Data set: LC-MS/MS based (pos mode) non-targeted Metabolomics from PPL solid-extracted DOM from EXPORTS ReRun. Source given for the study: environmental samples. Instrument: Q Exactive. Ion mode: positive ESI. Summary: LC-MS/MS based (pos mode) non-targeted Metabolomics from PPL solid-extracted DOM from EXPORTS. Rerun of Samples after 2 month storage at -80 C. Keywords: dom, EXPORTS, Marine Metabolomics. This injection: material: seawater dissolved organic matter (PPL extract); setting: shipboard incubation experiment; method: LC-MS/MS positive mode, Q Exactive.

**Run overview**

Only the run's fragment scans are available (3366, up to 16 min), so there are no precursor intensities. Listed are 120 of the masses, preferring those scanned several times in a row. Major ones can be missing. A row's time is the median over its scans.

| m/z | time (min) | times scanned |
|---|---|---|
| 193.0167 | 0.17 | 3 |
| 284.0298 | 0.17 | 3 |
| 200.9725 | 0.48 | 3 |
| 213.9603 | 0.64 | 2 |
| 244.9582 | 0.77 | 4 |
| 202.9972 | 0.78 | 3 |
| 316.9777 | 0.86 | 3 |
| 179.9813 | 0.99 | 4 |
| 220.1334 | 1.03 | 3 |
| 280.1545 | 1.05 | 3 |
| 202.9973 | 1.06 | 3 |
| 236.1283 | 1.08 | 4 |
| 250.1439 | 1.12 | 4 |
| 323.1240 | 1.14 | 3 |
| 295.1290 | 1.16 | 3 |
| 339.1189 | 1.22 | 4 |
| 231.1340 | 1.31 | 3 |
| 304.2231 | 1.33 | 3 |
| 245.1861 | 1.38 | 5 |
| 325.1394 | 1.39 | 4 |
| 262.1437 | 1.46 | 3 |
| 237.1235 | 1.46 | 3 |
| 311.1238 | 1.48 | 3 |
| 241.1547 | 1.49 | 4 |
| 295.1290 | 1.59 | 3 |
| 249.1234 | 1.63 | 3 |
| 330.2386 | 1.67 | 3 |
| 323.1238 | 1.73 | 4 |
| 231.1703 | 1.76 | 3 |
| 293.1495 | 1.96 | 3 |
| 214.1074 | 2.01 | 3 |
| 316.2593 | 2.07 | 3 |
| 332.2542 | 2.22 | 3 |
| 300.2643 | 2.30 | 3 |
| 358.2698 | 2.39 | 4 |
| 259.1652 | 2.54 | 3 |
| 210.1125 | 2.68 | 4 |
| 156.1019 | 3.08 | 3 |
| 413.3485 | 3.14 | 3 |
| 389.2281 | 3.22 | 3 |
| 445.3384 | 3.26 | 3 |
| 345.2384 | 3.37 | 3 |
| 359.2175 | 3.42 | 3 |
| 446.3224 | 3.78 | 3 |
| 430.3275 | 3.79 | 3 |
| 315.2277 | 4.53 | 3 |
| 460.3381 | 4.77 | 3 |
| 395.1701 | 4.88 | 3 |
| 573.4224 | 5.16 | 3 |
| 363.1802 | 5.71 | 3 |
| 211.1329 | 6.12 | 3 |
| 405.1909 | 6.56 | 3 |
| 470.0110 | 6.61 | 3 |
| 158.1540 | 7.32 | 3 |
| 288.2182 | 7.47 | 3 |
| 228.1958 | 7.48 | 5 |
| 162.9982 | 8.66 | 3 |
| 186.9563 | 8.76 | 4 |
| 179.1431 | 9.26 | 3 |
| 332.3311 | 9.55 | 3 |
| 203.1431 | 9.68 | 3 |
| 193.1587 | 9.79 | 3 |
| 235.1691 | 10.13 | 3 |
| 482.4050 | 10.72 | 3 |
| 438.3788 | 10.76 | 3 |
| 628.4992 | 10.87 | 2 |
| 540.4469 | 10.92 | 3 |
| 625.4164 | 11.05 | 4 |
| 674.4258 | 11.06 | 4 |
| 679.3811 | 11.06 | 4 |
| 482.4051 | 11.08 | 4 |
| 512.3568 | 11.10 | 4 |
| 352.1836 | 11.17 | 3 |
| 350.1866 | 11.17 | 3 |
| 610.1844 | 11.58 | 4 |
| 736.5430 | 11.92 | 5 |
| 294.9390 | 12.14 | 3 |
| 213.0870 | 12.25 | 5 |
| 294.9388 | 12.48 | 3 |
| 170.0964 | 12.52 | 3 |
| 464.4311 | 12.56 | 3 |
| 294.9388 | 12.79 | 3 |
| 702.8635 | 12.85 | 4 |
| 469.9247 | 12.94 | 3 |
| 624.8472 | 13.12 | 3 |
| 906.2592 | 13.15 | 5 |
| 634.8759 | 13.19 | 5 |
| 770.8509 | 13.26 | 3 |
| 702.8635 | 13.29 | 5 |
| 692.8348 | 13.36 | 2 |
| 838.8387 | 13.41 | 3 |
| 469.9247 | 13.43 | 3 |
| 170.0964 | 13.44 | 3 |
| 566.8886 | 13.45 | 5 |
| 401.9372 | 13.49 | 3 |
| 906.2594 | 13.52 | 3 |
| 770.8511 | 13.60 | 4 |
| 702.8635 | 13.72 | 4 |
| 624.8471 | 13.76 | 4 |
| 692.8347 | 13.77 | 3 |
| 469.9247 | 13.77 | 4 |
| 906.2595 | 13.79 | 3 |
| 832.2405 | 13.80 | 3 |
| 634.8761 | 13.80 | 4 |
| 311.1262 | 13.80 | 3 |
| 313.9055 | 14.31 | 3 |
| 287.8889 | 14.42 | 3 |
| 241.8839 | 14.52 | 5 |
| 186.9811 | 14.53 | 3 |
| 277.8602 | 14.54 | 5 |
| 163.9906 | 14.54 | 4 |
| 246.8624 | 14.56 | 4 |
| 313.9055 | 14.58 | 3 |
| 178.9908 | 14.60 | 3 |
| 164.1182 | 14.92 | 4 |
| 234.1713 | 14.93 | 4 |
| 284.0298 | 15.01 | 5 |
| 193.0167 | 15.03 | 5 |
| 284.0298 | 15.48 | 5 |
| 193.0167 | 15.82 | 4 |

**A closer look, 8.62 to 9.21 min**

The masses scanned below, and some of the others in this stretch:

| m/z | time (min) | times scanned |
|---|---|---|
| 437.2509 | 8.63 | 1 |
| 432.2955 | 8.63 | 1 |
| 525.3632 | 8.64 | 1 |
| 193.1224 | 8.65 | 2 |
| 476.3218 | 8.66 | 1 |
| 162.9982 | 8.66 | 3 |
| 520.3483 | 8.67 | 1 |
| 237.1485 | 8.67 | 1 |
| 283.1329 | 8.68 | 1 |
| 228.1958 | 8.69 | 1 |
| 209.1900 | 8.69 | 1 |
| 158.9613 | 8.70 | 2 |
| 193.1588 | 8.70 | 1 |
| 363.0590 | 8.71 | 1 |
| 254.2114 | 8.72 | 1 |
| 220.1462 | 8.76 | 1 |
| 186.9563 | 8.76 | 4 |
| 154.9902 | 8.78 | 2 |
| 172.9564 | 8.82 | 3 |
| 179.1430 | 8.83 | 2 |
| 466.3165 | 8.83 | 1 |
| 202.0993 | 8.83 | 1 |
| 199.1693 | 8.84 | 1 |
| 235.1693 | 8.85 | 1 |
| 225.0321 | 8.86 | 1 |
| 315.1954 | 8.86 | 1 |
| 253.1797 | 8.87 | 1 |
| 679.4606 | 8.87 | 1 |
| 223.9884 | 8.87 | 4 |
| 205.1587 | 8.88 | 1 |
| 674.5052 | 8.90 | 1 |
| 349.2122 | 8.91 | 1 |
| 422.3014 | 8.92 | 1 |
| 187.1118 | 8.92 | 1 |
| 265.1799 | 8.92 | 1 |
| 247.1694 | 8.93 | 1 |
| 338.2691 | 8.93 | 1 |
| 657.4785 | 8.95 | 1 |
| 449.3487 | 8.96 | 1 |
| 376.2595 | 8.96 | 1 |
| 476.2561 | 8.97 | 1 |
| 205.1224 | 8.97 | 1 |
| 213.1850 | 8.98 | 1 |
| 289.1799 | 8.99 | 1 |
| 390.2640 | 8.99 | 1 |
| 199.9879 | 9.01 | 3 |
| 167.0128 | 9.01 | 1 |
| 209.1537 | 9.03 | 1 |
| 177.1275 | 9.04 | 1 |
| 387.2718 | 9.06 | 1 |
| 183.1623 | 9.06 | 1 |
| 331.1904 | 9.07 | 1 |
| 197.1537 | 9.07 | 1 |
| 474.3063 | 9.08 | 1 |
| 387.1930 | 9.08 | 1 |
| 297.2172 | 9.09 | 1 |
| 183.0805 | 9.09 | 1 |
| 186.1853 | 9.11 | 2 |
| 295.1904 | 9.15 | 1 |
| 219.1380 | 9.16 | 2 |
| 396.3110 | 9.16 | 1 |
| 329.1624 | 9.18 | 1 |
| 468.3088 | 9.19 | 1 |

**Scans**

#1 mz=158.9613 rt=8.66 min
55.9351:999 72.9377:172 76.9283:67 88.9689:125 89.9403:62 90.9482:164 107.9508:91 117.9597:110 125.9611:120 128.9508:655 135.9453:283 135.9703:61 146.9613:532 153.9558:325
Reads as salt cluster ion. Estimated probability 0.80.

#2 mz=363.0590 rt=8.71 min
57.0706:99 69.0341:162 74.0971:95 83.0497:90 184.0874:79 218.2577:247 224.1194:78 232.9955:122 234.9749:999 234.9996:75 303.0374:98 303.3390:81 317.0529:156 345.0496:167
Likely formula C18H19BrO3 ([M+H]+, ion C18H20BrO3+). Estimated probability 0.78.
Annotated peaks: 345.0496 C18H18BrO2+ (loss of H2O) | 234.9749 C11H8BrO+ | 83.0497 C5H7O+ | 69.0341 C4H5O+ | 57.0706 C4H9+

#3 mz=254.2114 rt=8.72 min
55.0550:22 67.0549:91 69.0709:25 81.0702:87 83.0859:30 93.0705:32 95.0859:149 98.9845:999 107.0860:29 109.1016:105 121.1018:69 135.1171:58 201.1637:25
The ion is C15H28NO2+. Some main peaks are unassigned, so the spectrum may be mixed.

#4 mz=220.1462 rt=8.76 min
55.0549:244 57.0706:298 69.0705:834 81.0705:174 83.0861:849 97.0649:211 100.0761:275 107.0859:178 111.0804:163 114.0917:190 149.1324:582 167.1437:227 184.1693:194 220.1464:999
Mass differences fit HCl to 184.1693. Low-mass fragments fit 167.1437 C11H19O+, 149.1324 C11H17+, 114.0917 C6H12NO+, 111.0804 C7H11O+, 107.0859 C8H11+, 100.0761 C5H10NO+, 97.0649 C6H9O+, 83.0861 C6H11+, 81.0705 C6H9+, 69.0705 C5H9+. Formula: undetermined. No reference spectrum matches.

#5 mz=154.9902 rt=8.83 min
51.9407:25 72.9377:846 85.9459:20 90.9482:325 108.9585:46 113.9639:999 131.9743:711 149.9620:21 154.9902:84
Reads as inorganic or metal-containing ion. Estimated probability 0.80.

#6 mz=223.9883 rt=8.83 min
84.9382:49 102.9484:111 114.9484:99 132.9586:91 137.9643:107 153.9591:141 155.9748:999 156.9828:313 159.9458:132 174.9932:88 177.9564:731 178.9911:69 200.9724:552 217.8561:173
Reads as inorganic or metal-containing ion. Estimated probability 0.80.

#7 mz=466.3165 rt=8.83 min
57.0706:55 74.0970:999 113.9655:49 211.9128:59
Ion formula probably C26H44NO6+. Estimated probability 0.88.
Annotated peaks: 74.0970 C4H12N+ | 57.0706 C4H9+
Structure candidates for C26H43NO6 [M+H]+, most likely first: C=CC1(C)CC(OC(=O)CO)C2(C)C(=O)C(CCC(=O)N(CC)CC)(CCC2C)C(C)C1O: 0.16 | none of these: 0.84

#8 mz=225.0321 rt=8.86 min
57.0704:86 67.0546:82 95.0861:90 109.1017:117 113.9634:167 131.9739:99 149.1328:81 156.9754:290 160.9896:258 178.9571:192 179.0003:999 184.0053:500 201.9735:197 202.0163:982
Reads as iron adduct ion (FeC8H13N2O2+). Estimated probability 0.86.

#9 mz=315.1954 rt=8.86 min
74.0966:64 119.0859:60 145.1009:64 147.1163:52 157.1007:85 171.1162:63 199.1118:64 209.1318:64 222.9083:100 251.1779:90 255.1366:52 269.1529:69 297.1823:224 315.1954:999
The ion is C20H27O3+.

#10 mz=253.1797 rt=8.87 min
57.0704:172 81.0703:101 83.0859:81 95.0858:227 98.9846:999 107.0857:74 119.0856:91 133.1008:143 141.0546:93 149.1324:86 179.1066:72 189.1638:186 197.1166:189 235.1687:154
Likely formula C15H24O3 ([M+H]+, ion C15H25O3+).

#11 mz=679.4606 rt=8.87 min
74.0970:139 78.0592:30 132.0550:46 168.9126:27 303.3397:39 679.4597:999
The ion is C33H68NaO12+. This ion alone may not settle the call.

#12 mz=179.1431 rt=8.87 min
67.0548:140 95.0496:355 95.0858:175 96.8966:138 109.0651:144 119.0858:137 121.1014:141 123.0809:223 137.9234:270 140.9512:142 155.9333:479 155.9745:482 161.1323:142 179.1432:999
Likely formula C12H18O ([M+H]+, ion C12H19O+).

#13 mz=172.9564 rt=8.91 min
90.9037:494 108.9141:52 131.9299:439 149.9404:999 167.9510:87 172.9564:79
Reads as inorganic or metal-containing ion. Estimated probability 0.80.

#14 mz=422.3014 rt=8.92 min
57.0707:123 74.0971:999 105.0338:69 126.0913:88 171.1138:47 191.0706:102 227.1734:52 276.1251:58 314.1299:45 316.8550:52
Candidate ion formulas, none certain: C23H40N3O4+, score 0.64. If right, neutral C23H39N3O4, [M+H]+. If C23H40N3O4+: fragments: 191.0706 C11H11O3+, 171.1138 C8H15N2O2+, 126.0913 C7H12NO+, 105.0338 C7H5O+, 74.0971 C4H12N+, 57.0707 C4H9+. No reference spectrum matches.

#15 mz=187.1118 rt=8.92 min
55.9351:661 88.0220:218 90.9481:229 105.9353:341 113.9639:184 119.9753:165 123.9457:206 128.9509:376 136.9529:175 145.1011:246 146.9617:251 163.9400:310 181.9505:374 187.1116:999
The ion is C13H15O+. This ion alone may not settle the call. Some main peaks are unassigned, so the spectrum may be mixed.

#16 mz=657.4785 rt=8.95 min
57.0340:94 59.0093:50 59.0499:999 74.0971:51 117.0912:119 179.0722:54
C33H68O12, seen as [M+H]+; assigned to PPG (11), CC(O)COC(C)COC(C)COC(C)COC(C)COC(C)COC(C)COC(C)COC(C)COC(C)COC(C)CO. Estimated probability 0.96. Likely class: Organooxygen compounds.
Annotated peaks: 117.0912 C6H13O2+ | 59.0499 C3H7O+ | 57.0340 C3H5O+
Structure candidates for C33H68O12 [M+H]+, most likely first: PPG (11), CC(O)COC(C)COC(C)COC(C)COC(C)COC(C)COC(C)COC(C)COC(C)COC(C)COC(C)CO: 0.96 | none of these: 0.04

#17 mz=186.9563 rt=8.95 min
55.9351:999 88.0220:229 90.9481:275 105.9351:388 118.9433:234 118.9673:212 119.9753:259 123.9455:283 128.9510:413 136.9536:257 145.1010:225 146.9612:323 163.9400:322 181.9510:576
Reads as inorganic or metal-containing ion. Estimated probability 0.80.

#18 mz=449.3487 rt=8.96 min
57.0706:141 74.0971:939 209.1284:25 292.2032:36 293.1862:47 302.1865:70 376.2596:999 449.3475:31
Candidate ion formulas, none certain: C25H45N4O3+, score 0.76. If right, neutral C25H44N4O3, [M+H]+. If C25H45N4O3+: fragments: 376.2596 C21H34N3O3+, 293.1862 C16H25N2O3+, 74.0971 C4H12N+, 57.0706 C4H9+. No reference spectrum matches.

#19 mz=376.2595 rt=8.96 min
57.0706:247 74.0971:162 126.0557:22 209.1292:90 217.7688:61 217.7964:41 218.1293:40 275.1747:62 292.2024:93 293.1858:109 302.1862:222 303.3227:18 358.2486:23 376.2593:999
[M+H]+ of C21H33N3O3, probably CC(C)(C)C(=O)Nc1cc(NC(=O)C(C)(C)C)cc(NC(=O)C(C)(C)C)c1. Estimated probability 0.72. Likely class: Benzene and substituted derivatives.
Annotated peaks: 376.2593 C21H34N3O3+ (precursor) | 302.1862 C17H24N3O2+ (loss of C4H10O) | 293.1858 C16H25N2O3+ (loss of C5H9N) | 292.2024 C16H26N3O2+ (*Nc1cc(NC(=O)C(C)(C)C)cc(NC(=O)C(C)(C)C)c1) | 218.1293 C12H16N3O+ | 209.1292 C11H17N2O2+ | 126.0557 C6H8NO2+ | 74.0971 C4H12N+ | 57.0706 C4H9+ (*C(C)(C)C)
Structure candidates for C21H33N3O3 [M+H]+, most likely first: CC(C)(C)C(=O)Nc1cc(NC(=O)C(C)(C)C)cc(NC(=O)C(C)(C)C)c1: 0.72 | none of these: 0.28

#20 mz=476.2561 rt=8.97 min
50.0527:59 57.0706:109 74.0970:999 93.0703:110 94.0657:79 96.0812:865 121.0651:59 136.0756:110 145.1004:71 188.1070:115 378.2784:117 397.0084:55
Low-mass fragments fit 136.0756 C8H10NO+, 121.0651 C8H9O+, 96.0812 C6H10N+, 94.0657 C6H8N+, 93.0703 C7H9+, 74.0970 C4H12N+. Candidate ion formulas, none certain: C26H39NO5P+, score 0.40. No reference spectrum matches.

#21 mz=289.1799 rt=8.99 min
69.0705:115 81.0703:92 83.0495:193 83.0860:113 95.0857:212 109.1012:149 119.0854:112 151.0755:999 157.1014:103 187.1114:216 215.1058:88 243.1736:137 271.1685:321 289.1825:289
The ion is C18H25O3+. Estimated probability 0.97.
Annotated peaks: 289.1825 C18H25O3+ (precursor) | 187.1114 C13H15O+ | 157.1014 C12H13+ | 151.0755 C9H11O2+ | 119.0854 C9H11+ | 109.1012 C8H13+ | 95.0857 C7H11+ | 83.0860 C6H11+ | 83.0495 C5H7O+ | 81.0703 C6H9+ | 69.0705 C5H9+
Structure candidates for C18H24O3 [M+H]+, most likely first: CC(C=CC1(O)C(C)=C(C2CC2)C(=O)CC1(C)C)=CC=O: 0.19 | CC1=CC2(O)CCC3C(C)(C)C(=O)CCC3(C)C2=CC1=O: 0.07 | CC1=CC2(O)C(=CC1=O)C13CCCC(C)(C)C1CC2OC3: 0.04 | none of these: 0.70

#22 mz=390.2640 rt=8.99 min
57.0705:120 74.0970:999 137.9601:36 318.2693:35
The ion is C23H36NO4+. Estimated probability 0.92.
Annotated peaks: 74.0970 C4H12N+ | 57.0705 C4H9+

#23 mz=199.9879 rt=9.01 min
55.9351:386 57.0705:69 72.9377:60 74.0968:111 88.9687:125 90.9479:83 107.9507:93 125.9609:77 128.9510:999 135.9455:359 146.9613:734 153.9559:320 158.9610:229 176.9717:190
Reads as inorganic or metal-containing ion. Estimated probability 0.80.

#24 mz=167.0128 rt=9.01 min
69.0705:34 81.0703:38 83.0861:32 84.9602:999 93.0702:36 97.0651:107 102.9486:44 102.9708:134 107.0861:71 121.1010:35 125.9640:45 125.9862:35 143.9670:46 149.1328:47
Reads as calcium adduct ion (CaC5H7N2O2+). Estimated probability 0.54.

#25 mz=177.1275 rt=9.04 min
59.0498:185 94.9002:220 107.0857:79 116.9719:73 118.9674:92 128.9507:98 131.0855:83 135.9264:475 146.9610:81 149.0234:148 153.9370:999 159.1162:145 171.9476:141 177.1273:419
Likely formula C12H16O ([M+H]+, ion C12H17O+). Some main peaks are unassigned, so the spectrum may be mixed.

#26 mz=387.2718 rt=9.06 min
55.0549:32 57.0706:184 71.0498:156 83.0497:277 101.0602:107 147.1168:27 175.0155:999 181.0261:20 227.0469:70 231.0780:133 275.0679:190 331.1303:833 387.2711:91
The ion is C19H40NaO6+. This ion alone may not settle the call.

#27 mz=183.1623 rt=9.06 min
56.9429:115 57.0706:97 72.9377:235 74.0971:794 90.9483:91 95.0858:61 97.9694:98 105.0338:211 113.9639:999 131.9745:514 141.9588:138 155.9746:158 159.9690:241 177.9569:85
Low-mass fragments fit 74.0971 C4H12N+. Formula: undetermined. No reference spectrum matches.

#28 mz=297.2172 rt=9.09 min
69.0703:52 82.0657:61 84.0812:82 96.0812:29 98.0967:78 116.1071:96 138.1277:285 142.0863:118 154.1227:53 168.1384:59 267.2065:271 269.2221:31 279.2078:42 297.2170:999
The ion is C16H29N2O3+. Estimated probability 0.95.
Annotated peaks: 297.2170 C16H29N2O3+ (precursor) | 279.2078 C16H27N2O2+ (loss of H2O) | 269.2221 C15H29N2O2+ (loss of CO) | 267.2065 C15H27N2O2+ (loss of CH2O) | 168.1384 C10H18NO+ | 154.1227 C9H16NO+ | 142.0863 C7H12NO2+ | 138.1277 C9H16N+ | 116.1071 C6H14NO+ | 98.0967 C6H12N+ | 96.0812 C6H10N+ | 84.0812 C5H10N+ | 82.0657 C5H8N+ | 69.0703 C5H9+

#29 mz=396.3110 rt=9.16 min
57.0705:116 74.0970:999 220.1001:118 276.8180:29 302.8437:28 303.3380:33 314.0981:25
The ion is C23H42NO4+. Estimated probability 0.94.
Annotated peaks: 74.0970 C4H12N+ | 57.0705 C4H9+

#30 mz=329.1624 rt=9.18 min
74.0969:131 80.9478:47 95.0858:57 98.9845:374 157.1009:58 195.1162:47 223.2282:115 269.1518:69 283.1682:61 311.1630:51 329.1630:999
The ion is C20H22N2NaO+. This ion alone may not settle the call. Estimated probability 0.96.
Annotated peaks: 329.1630 C20H22N2NaO+ (precursor) | 157.1009 C12H13+ | 95.0858 C7H11+ | 74.0969 C4H12N+

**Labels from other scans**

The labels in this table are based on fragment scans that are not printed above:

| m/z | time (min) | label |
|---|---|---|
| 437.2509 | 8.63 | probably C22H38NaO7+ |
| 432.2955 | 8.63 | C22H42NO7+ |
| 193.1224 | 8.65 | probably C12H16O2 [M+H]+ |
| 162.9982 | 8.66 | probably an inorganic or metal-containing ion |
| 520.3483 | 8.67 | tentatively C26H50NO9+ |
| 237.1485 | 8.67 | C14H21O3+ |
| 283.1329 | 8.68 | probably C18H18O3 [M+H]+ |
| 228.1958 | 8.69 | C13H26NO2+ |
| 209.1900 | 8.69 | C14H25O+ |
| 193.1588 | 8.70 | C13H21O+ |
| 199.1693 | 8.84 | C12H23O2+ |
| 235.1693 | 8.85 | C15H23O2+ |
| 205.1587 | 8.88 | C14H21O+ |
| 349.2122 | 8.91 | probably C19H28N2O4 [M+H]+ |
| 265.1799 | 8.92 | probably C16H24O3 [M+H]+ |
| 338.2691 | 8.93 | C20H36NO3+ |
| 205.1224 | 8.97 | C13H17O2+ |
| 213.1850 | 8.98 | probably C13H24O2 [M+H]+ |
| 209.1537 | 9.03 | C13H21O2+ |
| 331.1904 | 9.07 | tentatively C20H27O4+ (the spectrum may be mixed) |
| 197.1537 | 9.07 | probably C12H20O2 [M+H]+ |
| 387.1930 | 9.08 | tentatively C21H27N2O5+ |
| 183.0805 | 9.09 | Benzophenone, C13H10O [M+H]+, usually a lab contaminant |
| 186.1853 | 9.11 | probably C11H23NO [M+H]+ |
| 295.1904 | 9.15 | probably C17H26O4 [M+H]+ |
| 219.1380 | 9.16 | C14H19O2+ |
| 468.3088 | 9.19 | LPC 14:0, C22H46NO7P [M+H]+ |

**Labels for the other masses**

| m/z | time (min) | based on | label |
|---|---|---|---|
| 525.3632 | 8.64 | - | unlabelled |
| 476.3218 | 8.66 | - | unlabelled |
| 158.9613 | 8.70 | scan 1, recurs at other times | probably a salt cluster ion (perhaps background, or a peak's tail) |
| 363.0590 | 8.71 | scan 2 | probably C18H19BrO3 [M+H]+ |
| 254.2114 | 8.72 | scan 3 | probably C15H28NO2+ (the spectrum may be mixed) |
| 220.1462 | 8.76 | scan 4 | unlabelled |
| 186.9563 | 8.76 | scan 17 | probably an inorganic or metal-containing ion |
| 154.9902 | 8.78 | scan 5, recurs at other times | probably an inorganic or metal-containing ion (perhaps background, or a peak's tail) |
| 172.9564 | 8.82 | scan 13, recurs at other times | probably an inorganic or metal-containing ion (perhaps background, or a peak's tail) |
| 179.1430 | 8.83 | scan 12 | probably C12H18O [M+H]+ |
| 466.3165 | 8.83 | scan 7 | tentatively C26H44NO6+ |
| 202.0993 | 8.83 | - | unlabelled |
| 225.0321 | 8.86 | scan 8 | probably an iron adduct ion |
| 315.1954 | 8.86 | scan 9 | probably C20H27O3+ |
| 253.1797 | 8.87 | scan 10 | probably C15H24O3 [M+H]+ |
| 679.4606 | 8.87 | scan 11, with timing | probably [M+Na]+ of the molecule that gives 657.4785 (PPG (11)), usually a lab contaminant |
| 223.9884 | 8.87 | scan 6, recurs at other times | probably an inorganic or metal-containing ion (perhaps background, or a peak's tail) |
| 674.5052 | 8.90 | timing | probably [M+NH4]+ of the molecule that gives 657.4785 (PPG (11)), usually a lab contaminant |
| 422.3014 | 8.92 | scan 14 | unlabelled |
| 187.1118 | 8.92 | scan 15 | probably C13H15O+ (the spectrum may be mixed) |
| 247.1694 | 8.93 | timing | probably [M+H-H2O]+ of the molecule that gives 265.1799 (C16H24O3) |
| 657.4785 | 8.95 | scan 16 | PPG (11), C33H68O12 [M+H]+, usually a lab contaminant |
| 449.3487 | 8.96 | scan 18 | unlabelled |
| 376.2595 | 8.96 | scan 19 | likely CC(C)(C)C(=O)Nc1cc(NC(=O)C(C)(C)C)cc(NC(=O)C(C)(C)C)c1, C21H33N3O3 [M+H]+, usually a lab contaminant |
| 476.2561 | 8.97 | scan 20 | unlabelled |
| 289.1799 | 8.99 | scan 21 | C18H25O3+ |
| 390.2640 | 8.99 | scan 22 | C23H36NO4+ |
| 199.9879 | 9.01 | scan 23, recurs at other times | probably an inorganic or metal-containing ion (perhaps background, or a peak's tail) |
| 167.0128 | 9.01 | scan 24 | probably a calcium adduct ion |
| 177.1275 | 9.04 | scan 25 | probably C12H16O [M+H]+ (the spectrum may be mixed) |
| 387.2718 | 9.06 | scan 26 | probably C19H40NaO6+ |
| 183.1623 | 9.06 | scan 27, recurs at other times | unlabelled (perhaps background, or a peak's tail) |
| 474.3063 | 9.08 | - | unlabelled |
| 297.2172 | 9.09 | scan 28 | C16H29N2O3+ |
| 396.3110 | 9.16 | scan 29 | C23H42NO4+ |
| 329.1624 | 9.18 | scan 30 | probably C20H22N2NaO+ |

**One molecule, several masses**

- At 8.92 min, 2 masses probably come from one molecule, C16H24O3: 265.1799 [M+H]+ and 247.1694 [M+H-H2O]+.
- At 8.95 min, 3 masses probably come from one molecule, PPG (11) (C33H68O12), usually a lab contaminant: 657.4785 [M+H]+, 679.4606 [M+Na]+ and 674.5052 [M+NH4]+.